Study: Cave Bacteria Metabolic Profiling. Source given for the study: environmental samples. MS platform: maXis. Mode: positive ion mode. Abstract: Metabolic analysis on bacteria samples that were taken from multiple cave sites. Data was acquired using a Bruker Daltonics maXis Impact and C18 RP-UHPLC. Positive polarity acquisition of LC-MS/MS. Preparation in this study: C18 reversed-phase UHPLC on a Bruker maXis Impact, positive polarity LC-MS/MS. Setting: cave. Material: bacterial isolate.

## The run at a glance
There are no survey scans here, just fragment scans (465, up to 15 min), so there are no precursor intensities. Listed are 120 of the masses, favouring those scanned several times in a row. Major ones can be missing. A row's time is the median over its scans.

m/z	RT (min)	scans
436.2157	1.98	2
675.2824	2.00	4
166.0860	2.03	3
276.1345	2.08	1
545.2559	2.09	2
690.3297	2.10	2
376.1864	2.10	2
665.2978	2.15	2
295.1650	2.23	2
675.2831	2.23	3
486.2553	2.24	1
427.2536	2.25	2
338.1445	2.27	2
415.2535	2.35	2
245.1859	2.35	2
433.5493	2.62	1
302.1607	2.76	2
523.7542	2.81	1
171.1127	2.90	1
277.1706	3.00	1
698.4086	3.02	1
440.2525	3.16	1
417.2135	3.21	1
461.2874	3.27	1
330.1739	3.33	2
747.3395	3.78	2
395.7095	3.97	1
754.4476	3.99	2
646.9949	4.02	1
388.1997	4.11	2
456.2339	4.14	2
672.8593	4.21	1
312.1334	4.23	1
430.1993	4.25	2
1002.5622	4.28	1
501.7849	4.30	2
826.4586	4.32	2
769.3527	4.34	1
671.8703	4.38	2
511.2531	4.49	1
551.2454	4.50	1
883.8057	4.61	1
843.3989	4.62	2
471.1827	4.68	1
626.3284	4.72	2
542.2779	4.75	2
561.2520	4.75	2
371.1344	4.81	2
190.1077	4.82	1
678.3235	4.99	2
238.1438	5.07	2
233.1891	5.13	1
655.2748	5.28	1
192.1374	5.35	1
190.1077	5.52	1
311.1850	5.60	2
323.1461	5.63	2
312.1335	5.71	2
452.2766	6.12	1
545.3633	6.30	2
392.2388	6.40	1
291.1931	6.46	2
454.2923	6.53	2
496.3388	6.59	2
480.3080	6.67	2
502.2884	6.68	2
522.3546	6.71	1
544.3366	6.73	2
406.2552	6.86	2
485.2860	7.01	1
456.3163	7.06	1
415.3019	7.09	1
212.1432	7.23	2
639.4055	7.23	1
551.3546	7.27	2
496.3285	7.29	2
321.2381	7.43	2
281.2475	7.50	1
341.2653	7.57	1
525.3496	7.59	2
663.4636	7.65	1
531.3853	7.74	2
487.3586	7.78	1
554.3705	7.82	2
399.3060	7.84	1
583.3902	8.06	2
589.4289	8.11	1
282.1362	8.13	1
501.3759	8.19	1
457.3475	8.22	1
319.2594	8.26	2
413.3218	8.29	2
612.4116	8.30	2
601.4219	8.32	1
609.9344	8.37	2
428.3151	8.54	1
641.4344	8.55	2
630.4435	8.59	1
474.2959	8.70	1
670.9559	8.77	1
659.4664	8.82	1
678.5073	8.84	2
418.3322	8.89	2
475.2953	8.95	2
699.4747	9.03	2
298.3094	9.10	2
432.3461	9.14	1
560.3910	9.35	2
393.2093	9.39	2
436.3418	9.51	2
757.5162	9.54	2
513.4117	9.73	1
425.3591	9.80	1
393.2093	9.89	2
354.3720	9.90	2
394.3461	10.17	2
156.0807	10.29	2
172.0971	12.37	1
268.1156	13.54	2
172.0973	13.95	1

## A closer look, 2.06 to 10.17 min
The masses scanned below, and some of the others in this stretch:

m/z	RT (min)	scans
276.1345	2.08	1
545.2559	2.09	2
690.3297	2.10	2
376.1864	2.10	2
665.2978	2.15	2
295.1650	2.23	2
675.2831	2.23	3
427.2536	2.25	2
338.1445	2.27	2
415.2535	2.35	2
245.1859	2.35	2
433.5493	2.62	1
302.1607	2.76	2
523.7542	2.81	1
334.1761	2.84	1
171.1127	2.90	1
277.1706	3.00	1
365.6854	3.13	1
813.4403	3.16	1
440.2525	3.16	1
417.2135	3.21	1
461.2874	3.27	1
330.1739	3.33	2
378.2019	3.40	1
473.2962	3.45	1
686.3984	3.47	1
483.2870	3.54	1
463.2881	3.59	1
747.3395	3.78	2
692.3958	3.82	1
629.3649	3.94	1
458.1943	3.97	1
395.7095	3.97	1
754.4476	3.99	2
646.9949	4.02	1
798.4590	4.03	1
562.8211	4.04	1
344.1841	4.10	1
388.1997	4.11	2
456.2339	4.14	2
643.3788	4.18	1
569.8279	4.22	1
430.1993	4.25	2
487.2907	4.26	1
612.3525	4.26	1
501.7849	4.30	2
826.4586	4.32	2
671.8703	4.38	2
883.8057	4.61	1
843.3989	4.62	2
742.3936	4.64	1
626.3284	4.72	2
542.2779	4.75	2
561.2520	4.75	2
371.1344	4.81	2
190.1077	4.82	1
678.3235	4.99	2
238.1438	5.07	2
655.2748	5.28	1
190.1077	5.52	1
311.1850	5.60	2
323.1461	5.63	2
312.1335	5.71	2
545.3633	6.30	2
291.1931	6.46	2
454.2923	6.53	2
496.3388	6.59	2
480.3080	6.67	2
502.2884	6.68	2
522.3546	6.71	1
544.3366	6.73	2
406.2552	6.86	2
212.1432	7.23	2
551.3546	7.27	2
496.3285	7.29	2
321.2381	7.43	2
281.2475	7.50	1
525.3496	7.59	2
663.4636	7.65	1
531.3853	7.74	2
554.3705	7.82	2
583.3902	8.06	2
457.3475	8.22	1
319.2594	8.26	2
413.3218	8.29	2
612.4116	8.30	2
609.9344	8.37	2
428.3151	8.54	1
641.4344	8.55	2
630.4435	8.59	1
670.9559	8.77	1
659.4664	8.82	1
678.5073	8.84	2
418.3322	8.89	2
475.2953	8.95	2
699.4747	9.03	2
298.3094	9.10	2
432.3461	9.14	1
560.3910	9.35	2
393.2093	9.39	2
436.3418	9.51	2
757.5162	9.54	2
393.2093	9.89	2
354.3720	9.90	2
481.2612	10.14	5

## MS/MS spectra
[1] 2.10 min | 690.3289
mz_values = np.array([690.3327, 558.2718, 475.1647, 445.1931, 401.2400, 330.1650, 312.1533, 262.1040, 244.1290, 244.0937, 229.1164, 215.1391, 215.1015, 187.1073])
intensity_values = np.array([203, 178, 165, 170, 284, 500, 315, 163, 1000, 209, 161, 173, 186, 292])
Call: C28H48N7O13+; most likely C28H47N7O13 as [M+H]+. No structure assigned. Confidence 0.79.
Peaks: 690.3327 C28H48N7O13+ precursor | 215.1391 C10H19N2O3+ | 215.1015 C9H15N2O4+ | 187.1073 C8H15N2O3+

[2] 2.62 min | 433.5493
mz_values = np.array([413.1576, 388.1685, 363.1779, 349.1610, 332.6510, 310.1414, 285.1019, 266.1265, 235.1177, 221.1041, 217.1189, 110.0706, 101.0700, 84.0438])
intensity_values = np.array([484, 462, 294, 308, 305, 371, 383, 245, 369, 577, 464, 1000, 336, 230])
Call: By mass alone: 101.0700 C4H9N2O+.

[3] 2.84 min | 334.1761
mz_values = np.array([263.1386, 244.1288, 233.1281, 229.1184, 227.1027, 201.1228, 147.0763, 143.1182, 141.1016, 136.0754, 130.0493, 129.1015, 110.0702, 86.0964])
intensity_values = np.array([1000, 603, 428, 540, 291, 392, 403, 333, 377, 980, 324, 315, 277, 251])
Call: Tentatively Ala-Pro-Phe, CC(N)C(=O)N1CCCC1C(=O)NC(Cc1ccccc1)C(=O)O or a related isomer (C17H23N3O4, [M+H]+). A better scan would help confirm this. Confidence 0.51.
Peaks: 263.1386 C14H19N2O3+ loss of C3H5NO | 244.1288 C10H18N3O4+ loss of C7H6 | 233.1281 C13H17N2O2+ | 229.1184 C10H17N2O4+ | 227.1027 C10H15N2O4+ | 201.1228 C9H17N2O3+ | 147.0763 C5H11N2O3+ | 143.1182 C7H15N2O+ | 141.1016 C7H13N2O+ | 136.0754 C8H10NO+ | 130.0493 C5H8NO3+ | 129.1015 C6H13N2O+ | 110.0702 C5H8N3+ | 86.0964 C5H12N+
Structure candidates for C17H23N3O4 [M+H]+, most likely first: Ala-Pro-Phe, CC(N)C(=O)N1CCCC1C(=O)NC(Cc1ccccc1)C(=O)O 0.36 | something else 0.64

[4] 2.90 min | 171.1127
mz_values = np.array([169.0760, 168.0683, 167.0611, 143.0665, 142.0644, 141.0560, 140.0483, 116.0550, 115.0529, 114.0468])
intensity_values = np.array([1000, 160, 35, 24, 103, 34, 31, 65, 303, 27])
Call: Ion formula probably C8H15N2O2+. Much of the strong signal is not assigned to this ion.

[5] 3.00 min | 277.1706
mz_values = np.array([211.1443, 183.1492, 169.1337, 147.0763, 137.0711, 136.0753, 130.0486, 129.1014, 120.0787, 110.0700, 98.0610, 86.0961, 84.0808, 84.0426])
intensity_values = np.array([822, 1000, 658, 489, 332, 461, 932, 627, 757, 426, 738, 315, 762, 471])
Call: By mass alone: 86.0961 C5H12N+, 84.0808 C5H10N+. Often a marker: 86.0961 (leucine or isoleucine immonium), 84.0808 (lysine or pipecolate immonium); isomers are possible.

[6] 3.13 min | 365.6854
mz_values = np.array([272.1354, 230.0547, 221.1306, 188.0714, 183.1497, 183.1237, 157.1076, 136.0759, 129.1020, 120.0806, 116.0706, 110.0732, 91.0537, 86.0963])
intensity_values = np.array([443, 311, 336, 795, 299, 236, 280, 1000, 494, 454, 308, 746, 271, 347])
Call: By mass alone: 116.0706 C5H10NO2+, 86.0963 C5H12N+. Often a marker: 86.0963 (leucine or isoleucine immonium); isomers are possible.

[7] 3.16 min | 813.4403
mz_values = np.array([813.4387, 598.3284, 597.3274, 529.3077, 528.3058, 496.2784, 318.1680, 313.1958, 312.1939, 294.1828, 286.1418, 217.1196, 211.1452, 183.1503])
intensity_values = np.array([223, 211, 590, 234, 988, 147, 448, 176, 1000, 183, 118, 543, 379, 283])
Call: C36H61N8O13+; most likely C36H60N8O13 as [M+H]+. No structure assigned. Confidence 0.81.
Peaks: 813.4387 C36H61N8O13+ precursor | 211.1452 C11H19N2O2+ | 183.1503 C10H19N2O+

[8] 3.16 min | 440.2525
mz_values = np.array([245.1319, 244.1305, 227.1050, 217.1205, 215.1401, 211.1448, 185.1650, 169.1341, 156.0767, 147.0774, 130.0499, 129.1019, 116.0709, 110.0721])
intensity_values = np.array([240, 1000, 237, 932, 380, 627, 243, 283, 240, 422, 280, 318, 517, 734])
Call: C20H34N5O6+; most likely C20H33N5O6 as [M+H]+. No structure assigned. A better scan would help confirm this. Confidence 0.77.
Peaks: 215.1401 C10H19N2O3+ | 211.1448 C11H19N2O2+ | 185.1650 C10H21N2O+ | 169.1341 C9H17N2O+ | 156.0767 C6H10N3O2+ | 147.0774 C5H11N2O3+ | 130.0499 C5H8NO3+ | 129.1019 C6H13N2O+ | 116.0709 C5H10NO2+ | 110.0721 C5H8N3+
Structure candidates for C20H33N5O6 [M+H]+, most likely first: CCC(C)C(NC(=O)C1CCCN1C(=O)C1CCCN1C(=O)C(N)CC(N)=O)C(=O)O (in silico) 0.06 | CC(C)CC(NC(=O)C1CCCN1C(=O)C1CCCN1C(=O)C(N)CC(N)=O)C(=O)O (in silico) 0.04 | something else 0.90

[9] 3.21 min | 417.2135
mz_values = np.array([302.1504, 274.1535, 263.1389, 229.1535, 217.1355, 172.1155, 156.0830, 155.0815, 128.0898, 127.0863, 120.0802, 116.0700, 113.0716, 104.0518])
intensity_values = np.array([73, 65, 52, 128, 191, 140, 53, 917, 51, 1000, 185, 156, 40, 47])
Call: C21H29N4O5+; most likely C21H28N4O5 as [M+H]+. No structure assigned. Confidence 0.90. Likely class: Polypeptides. A better scan would help confirm this.
Peaks: 302.1504 C16H20N3O3+ | 274.1535 C15H20N3O2+ | 263.1389 C14H19N2O3+ | 229.1535 C11H21N2O3+ | 217.1355 C13H17N2O+ | 155.0815 C7H11N2O2+ | 127.0863 C6H11N2O+ | 120.0802 C8H10N+ | 116.0700 C5H10NO2+ | 113.0716 C5H9N2O+
Structure candidates for C21H28N4O5 [M+H]+, most likely first: NCC(=O)N1CCCC1C(=O)NC(Cc1ccccc1)C(=O)N1CCCC1C(=O)O (in silico) 0.17 | something else 0.83

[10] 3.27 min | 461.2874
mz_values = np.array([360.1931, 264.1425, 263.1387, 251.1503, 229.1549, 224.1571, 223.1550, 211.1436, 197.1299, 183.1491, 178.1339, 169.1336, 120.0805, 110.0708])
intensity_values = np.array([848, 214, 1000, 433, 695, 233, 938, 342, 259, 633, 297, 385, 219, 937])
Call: Unknown.

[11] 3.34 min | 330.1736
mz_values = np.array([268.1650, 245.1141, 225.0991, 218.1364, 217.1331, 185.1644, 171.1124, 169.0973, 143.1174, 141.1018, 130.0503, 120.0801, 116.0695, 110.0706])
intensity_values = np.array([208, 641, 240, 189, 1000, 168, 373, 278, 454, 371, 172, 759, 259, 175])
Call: By mass alone: 116.0695 C5H10NO2+.

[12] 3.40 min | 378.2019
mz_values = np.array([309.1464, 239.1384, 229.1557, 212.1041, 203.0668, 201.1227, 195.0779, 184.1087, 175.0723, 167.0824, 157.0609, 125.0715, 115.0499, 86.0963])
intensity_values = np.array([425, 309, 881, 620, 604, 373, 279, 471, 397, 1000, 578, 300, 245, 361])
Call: Probably not a sample metabolite as such: magnesium adduct ion, MgC18H30N2O5+. Confidence 0.60.

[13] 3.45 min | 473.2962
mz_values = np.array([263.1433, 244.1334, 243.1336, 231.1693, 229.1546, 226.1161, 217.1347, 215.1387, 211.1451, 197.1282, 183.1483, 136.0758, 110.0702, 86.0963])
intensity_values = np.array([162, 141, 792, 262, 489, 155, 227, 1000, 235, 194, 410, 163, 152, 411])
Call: Ion formula probably C22H41N4O7+. Confidence 0.50.
Peaks: 244.1334 C15H18NO2+ | 243.1336 C11H19N2O4+ | 231.1693 C11H23N2O3+ | 229.1546 C11H21N2O3+ | 217.1347 C13H17N2O+ | 215.1387 C10H19N2O3+ | 211.1451 C11H19N2O2+ | 197.1282 C10H17N2O2+ | 183.1483 C10H19N2O+ | 136.0758 C8H10NO+ | 110.0702 C5H8N3+ | 86.0963 C5H12N+

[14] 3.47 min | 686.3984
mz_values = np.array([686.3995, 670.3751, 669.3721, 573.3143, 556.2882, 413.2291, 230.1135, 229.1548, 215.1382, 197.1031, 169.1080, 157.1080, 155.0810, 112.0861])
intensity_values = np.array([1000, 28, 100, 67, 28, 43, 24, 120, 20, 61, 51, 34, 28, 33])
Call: Tentatively CCC(C)C(NC(=O)C1CCCN1C(=O)C(Cc1ccccc1)NC(=O)C1CCCN1C(=O)CNC(=O)C(N)CCCNC(=N)N)C(=O)O or a related isomer (C33H51N9O7, [M+H]+). Confidence 0.64. Likely class: Polypeptides.
Peaks: 686.3995 C33H52N9O7+ precursor | 669.3721 C33H49N8O7+ loss of NH3 | 169.1080 C7H13N4O+ | 157.1080 C6H13N4O+ | 155.0810 C7H11N2O2+ | 112.0861 C5H10N3+

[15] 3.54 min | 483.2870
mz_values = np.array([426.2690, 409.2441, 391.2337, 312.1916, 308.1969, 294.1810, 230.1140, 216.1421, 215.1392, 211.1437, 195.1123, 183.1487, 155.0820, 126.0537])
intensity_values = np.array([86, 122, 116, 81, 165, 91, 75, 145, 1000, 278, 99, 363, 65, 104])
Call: Ranked ion formulas (unconfirmed): C28H39N2O5+ 0.12.

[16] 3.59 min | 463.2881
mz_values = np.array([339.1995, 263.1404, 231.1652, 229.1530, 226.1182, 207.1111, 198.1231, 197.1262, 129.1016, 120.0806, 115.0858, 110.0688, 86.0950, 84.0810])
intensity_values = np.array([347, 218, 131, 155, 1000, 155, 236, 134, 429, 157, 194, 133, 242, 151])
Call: By mass alone: 115.0858 C5H11N2O+, 86.0950 C5H12N+, 84.0810 C5H10N+. Often a marker: 86.0950 (leucine or isoleucine immonium), 84.0810 (lysine or pipecolate immonium); isomers are possible.

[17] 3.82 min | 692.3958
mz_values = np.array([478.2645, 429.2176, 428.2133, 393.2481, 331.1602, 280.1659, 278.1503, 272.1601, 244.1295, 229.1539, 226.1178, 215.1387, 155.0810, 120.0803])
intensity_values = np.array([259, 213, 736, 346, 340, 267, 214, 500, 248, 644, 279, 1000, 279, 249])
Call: C33H54N7O9+; most likely C33H53N7O9 as [M+H]+. No structure assigned. A better scan would help confirm this. Confidence 0.76.
Peaks: 280.1659 C14H22N3O3+ | 278.1503 C14H20N3O3+ | 229.1539 C11H21N2O3+ | 226.1178 C10H16N3O3+ | 215.1387 C10H19N2O3+ | 155.0810 C7H11N2O2+ | 120.0803 C8H10N+

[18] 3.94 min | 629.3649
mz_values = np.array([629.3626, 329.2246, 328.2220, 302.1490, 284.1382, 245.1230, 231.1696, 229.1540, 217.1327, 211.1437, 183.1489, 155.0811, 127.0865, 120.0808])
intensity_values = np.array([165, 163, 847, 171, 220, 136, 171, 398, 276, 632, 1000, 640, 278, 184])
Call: Tentatively CCC(C)C(NC(=O)C1CCCN1C(=O)C(Cc1ccccc1)NC(=O)C1CCCN1C(=O)CN)C(=O)NC(C(=O)O)C(C)C or a related isomer (C32H48N6O7, [M+H]+). Confidence 0.52. Likely class: Polypeptides.
Peaks: 629.3626 C32H49N6O7+ precursor | 231.1696 C11H23N2O3+ | 229.1540 C11H21N2O3+ | 217.1327 C13H17N2O+ | 211.1437 C11H19N2O2+ | 183.1489 C10H19N2O+ | 155.0811 C7H11N2O2+ | 127.0865 C6H11N2O+ | 120.0808 C8H10N+
Structure candidates for C32H48N6O7 [M+H]+, most likely first: CCC(C)C(NC(=O)C1CCCN1C(=O)C(Cc1ccccc1)NC(=O)C1CCCN1C(=O)CN)C(=O)NC(C(=O)O)C(C)C 0.42 | CC(C)CC(NC(=O)C1CCCN1C(=O)C(Cc1ccccc1)NC(=O)C1CCCN1C(=O)CN)C(=O)NC(C(=O)O)C(C)C (in silico) 0.07 | something else 0.51

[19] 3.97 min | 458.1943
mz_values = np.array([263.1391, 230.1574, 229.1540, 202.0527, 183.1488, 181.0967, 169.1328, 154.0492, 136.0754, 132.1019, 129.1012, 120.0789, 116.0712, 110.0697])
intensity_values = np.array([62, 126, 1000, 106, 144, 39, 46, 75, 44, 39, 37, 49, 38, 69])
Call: Ion formula probably C20H32N3O7S+. Confidence 0.60.
Peaks: 263.1391 C14H19N2O3+ | 229.1540 C11H21N2O3+ | 202.0527 C8H12NO3S+ | 183.1488 C10H19N2O+ | 169.1328 C9H17N2O+ | 154.0492 C7H8NO3+ | 136.0754 C8H10NO+ | 110.0697 C5H8N3+

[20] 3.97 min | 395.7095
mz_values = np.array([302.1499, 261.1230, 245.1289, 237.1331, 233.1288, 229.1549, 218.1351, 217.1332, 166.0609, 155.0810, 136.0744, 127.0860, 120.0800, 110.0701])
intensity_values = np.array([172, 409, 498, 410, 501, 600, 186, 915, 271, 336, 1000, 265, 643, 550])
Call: Not annotated.

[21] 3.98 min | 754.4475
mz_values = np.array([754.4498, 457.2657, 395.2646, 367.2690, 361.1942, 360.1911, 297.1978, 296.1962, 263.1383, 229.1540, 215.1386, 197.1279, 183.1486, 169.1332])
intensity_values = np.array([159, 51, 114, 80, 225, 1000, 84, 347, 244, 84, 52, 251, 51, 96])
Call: C39H60N7O8+; most likely C39H59N7O8 as [M+H]+. No structure assigned. Confidence 0.88. Likely class: Polypeptides.
Peaks: 754.4498 C39H60N7O8+ precursor | 229.1540 C11H21N2O3+ | 215.1386 C10H19N2O3+ | 197.1279 C10H17N2O2+ | 183.1486 C10H19N2O+ | 169.1332 C9H17N2O+
Structure candidates for C39H59N7O8 [M+H]+, most likely first: CC(C)C(N)C(=O)N1CCCC1C(=O)NC(C(=O)NC(C(=O)N1CCCC1C(=O)N1CCCC1C(=O)NC(Cc1ccccc1)C(=O)O)C(C)C)C(C)C (in silico) 0.12 | something else 0.88

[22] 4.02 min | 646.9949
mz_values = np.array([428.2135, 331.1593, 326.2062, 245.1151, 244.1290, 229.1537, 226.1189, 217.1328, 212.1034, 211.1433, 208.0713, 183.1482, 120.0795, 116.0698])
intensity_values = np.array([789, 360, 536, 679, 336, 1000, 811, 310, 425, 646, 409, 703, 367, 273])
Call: By mass alone: 116.0698 C5H10NO2+.

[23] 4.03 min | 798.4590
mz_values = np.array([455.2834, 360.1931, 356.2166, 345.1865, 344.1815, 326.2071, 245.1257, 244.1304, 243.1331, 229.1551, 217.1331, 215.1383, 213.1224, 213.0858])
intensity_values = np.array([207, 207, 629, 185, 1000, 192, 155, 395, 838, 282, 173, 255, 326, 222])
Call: C37H64N7O12+; most likely C37H63N7O12 as [M+H]+. No structure assigned. Confidence 0.86.
Peaks: 245.1257 C9H17N4O4+ | 229.1551 C11H21N2O3+ | 217.1331 C13H17N2O+ | 215.1383 C10H19N2O3+ | 213.1224 C10H17N2O3+

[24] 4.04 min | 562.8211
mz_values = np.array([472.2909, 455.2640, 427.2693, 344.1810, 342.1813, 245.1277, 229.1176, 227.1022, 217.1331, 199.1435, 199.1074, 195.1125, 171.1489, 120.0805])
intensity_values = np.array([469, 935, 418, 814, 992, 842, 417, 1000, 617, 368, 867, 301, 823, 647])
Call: No annotation.

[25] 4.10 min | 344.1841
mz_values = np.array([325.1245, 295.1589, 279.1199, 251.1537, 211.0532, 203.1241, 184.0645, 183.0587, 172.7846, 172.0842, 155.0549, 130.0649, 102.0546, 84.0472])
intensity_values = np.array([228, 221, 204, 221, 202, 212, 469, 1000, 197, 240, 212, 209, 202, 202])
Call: By mass alone: 102.0546 C4H8NO2+.

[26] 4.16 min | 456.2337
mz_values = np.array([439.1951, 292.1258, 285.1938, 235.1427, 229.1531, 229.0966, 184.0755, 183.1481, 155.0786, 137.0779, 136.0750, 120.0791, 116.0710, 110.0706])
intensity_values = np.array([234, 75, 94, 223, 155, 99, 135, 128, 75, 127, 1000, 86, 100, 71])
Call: By mass alone: 116.0710 C5H10NO2+. Ranked ion formulas (unconfirmed): C21H34N3O8+ 0.10.

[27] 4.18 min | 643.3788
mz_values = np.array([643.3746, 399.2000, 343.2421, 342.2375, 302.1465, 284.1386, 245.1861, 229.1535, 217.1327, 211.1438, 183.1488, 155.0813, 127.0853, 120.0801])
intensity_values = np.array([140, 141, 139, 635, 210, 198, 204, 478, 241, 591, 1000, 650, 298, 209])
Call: Tentatively CCC(C)C(NC(=O)C1CCCN1C(=O)C(Cc1ccccc1)NC(=O)C1CCCN1C(=O)CN)C(=O)NC(CC(C)C)C(=O)O or a related isomer (C33H50N6O7, [M+H]+). Confidence 0.50. Likely class: Polypeptides.
Peaks: 643.3746 C33H51N6O7+ precursor | 302.1465 C11H20N5O5+ | 245.1861 C12H25N2O3+ | 229.1535 C11H21N2O3+ | 217.1327 C13H17N2O+ | 211.1438 C11H19N2O2+ | 183.1488 C10H19N2O+ | 155.0813 C7H11N2O2+ | 120.0801 C8H10N+
Structure candidates for C33H50N6O7 [M+H]+, most likely first: CCC(C)C(NC(=O)C1CCCN1C(=O)C(Cc1ccccc1)NC(=O)C1CCCN1C(=O)CN)C(=O)NC(CC(C)C)C(=O)O 0.10 | CCC(C)C(NC(=O)C(NC(=O)C1CCCN1C(=O)C(Cc1ccccc1)NC(=O)C1CCCN1C(=O)CN)C(C)CC)C(=O)O 0.08 | something else 0.82

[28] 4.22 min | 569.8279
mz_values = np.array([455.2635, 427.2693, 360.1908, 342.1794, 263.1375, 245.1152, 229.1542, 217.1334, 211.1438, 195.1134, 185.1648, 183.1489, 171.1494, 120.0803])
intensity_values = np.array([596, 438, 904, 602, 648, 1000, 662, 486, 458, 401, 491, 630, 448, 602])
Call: Not annotated.

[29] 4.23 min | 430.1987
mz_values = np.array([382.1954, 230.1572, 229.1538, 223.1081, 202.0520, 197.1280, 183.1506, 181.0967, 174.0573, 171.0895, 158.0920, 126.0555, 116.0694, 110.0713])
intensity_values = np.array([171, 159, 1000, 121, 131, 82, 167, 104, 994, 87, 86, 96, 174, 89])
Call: Ion formula probably C19H32N3O6S+. Confidence 0.74. Likely class: Carboxylic acids and derivatives.
Peaks: 382.1954 C18H28N3O6+ loss of CH4S | 229.1538 C11H21N2O3+ | 223.1081 C11H15N2O3+ | 197.1280 C10H17N2O2+ | 183.1506 C10H19N2O+ | 181.0967 C9H13N2O2+ | 174.0573 C7H12NO2S+ | 158.0920 C6H12N3O2+ | 126.0555 C6H8NO2+ | 116.0694 C5H10NO2+ | 110.0713 C5H8N3+

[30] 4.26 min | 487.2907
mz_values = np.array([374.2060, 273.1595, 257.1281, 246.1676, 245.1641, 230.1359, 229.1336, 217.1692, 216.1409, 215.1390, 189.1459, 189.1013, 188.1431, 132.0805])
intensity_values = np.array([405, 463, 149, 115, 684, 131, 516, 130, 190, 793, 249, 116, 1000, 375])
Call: C26H39N4O5+; most likely C26H38N4O5 as [M+H]+. No structure assigned. Confidence 0.76.
Peaks: 374.2060 C20H28N3O4+ | 273.1595 C16H21N2O2+ | 257.1281 C15H17N2O2+ | 245.1641 C15H21N2O+ | 229.1336 C14H17N2O+ | 217.1692 C14H21N2+ | 215.1390 C10H19N2O3+ | 189.1013 C11H13N2O+ | 188.1431 C13H18N+ | 132.0805 C9H10N+

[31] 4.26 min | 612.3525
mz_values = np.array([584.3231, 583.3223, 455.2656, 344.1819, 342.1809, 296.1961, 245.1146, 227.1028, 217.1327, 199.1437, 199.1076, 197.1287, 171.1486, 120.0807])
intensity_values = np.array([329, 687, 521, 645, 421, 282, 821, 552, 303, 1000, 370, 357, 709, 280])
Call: No confident match or formula.

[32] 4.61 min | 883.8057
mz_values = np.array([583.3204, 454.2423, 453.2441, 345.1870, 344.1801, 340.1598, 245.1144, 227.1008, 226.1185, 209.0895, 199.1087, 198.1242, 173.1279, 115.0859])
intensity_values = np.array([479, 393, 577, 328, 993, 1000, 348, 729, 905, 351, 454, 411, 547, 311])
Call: By mass alone: 115.0859 C5H11N2O+.

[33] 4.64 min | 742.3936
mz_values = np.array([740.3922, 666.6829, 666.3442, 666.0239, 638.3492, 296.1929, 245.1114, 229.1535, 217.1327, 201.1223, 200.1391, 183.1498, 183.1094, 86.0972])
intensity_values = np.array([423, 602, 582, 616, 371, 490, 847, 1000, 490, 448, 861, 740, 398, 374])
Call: By mass alone: 86.0972 C5H12N+. Often a marker: 86.0972 (leucine or isoleucine immonium); isomers are possible.

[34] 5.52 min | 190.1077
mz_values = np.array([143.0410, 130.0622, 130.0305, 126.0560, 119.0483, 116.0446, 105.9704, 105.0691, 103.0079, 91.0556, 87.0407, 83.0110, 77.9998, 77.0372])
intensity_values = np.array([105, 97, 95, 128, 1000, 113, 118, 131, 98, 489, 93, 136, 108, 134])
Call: Ranked ion formulas (unconfirmed): C8H16NO4+ 0.44.

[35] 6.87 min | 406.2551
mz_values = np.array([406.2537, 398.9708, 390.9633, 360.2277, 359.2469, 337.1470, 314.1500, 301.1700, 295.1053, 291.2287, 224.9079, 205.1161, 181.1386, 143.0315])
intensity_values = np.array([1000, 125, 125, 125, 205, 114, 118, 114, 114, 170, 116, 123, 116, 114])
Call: Ion formula probably C21H37NNaO5+. This ion alone may not settle the call.

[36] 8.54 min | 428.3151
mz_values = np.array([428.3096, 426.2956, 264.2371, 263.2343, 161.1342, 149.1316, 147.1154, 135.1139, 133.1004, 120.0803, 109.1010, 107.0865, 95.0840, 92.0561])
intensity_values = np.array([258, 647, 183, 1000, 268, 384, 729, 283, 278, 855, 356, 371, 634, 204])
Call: Ranked ion formulas (unconfirmed): C27H42NO3+ 0.68. Top candidate: [M+H]+ of C27H41NO3. If C27H42NO3+: fragment formulas: 263.2343 C18H31O+, 161.1342 C12H17+, 149.1316 C11H17+, 147.1154 C11H15+, 133.1004 C10H13+, 120.0803 C8H10N+, 109.1010 C8H13+, 107.0865 C8H11+, 95.0840 C7H11+.

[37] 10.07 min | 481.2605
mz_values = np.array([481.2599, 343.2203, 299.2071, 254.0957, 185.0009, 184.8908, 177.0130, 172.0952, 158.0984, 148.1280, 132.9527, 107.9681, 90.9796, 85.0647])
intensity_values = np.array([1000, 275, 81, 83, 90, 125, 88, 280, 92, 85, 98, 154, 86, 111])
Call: Unassigned.

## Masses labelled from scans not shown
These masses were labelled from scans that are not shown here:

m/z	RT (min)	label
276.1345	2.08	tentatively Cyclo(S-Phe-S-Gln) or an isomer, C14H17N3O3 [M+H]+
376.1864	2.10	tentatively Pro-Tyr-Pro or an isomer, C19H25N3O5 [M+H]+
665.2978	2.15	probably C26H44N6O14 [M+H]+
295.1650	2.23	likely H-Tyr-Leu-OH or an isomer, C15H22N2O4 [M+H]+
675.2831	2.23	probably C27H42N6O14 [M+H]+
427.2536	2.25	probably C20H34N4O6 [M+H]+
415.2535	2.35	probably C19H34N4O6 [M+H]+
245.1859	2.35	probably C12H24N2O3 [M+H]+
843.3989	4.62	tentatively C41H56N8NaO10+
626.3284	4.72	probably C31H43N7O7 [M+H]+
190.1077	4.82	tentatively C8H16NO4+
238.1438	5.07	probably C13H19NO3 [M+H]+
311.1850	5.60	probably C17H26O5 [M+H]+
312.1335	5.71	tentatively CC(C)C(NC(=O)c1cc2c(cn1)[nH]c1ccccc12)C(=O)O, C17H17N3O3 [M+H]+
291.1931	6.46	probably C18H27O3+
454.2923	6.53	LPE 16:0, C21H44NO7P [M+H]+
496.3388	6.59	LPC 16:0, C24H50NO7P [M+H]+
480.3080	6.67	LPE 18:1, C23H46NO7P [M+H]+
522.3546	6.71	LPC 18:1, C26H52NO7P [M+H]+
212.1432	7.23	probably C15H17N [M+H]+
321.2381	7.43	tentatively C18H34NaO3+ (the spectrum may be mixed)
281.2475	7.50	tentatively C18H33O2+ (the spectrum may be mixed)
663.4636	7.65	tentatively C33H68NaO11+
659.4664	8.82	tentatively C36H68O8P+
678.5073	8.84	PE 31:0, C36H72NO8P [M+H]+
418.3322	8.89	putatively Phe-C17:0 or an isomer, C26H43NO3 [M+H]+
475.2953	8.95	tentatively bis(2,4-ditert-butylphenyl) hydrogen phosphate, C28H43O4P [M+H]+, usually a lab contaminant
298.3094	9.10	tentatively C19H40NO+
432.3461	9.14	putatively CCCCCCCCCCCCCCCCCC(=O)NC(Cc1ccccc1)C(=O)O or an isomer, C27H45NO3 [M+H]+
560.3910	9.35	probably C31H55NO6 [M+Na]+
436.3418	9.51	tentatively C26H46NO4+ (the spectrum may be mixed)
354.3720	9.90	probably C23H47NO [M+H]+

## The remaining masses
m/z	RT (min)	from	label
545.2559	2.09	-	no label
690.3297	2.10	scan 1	probably C28H47N7O13 [M+H]+
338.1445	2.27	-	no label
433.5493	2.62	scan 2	no label
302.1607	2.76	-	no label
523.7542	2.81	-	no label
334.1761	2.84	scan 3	tentatively Ala-Pro-Phe or an isomer, C17H23N3O4 [M+H]+
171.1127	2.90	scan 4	tentatively C8H15N2O2+ (the spectrum may be mixed)
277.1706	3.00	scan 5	no label
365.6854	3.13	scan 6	no label
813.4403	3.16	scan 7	probably C36H60N8O13 [M+H]+
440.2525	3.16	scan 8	probably C20H33N5O6 [M+H]+
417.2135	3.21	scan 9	probably C21H28N4O5 [M+H]+
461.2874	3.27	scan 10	no label
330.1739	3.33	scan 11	no label
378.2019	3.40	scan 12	probably a magnesium adduct ion
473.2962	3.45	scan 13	tentatively C22H41N4O7+
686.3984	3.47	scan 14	tentatively CCC(C)C(NC(=O)C1CCCN1C(=O)C(Cc1ccccc1)NC(=O)C1CCCN1C(=O)CNC(=O)C(N)CCCNC(=N)N)C(=O)O or an isomer, C33H51N9O7 [M+H]+
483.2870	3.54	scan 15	no label
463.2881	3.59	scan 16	no label
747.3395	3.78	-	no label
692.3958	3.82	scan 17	probably C33H53N7O9 [M+H]+
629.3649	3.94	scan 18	tentatively CCC(C)C(NC(=O)C1CCCN1C(=O)C(Cc1ccccc1)NC(=O)C1CCCN1C(=O)CN)C(=O)NC(C(=O)O)C(C)C or an isomer, C32H48N6O7 [M+H]+
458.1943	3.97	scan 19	tentatively C20H32N3O7S+
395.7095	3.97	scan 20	no label
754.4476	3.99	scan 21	probably C39H59N7O8 [M+H]+
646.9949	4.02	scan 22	no label
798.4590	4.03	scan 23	probably C37H63N7O12 [M+H]+
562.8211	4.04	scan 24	no label
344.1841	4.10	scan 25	no label
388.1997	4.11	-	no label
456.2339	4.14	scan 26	no label
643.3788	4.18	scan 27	tentatively CCC(C)C(NC(=O)C1CCCN1C(=O)C(Cc1ccccc1)NC(=O)C1CCCN1C(=O)CN)C(=O)NC(CC(C)C)C(=O)O or an isomer, C33H50N6O7 [M+H]+
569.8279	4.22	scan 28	no label
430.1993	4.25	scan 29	tentatively C19H32N3O6S+
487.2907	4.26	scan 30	probably C26H38N4O5 [M+H]+
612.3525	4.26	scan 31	no label
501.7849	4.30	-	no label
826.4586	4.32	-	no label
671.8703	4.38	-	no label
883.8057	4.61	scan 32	no label
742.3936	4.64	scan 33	no label
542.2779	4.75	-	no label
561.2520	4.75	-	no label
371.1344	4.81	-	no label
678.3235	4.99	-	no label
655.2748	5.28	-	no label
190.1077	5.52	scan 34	no label
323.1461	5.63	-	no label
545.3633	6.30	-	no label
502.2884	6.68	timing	probably [M+Na]+ of the molecule that gives 480.3080 (LPE 18:1)
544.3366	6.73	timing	probably [M+Na]+ of the molecule that gives 522.3546 (LPC 18:1)
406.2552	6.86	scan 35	tentatively C21H37NNaO5+
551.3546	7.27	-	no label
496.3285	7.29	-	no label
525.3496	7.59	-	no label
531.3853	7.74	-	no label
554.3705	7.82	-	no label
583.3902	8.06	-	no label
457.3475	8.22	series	likely a PEG-type polymer or detergent, one of a series with steps of C2H4O
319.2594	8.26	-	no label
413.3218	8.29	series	likely a PEG-type polymer or detergent, one of a series with steps of C2H4O
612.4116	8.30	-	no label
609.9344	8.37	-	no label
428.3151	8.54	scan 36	no label
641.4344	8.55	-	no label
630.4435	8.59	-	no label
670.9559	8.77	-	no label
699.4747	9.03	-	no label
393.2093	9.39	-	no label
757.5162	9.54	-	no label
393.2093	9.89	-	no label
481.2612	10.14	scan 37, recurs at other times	no label (perhaps background, or a peak's tail)

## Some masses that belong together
- At 6.67 min, 2 masses probably come from one molecule, LPE 18:1 (C23H46NO7P): 480.3080 [M+H]+ and 502.2884 [M+Na]+.
- At 6.71 min, 2 masses probably come from one molecule, LPC 18:1 (C26H52NO7P): 522.3546 [M+H]+ and 544.3366 [M+Na]+.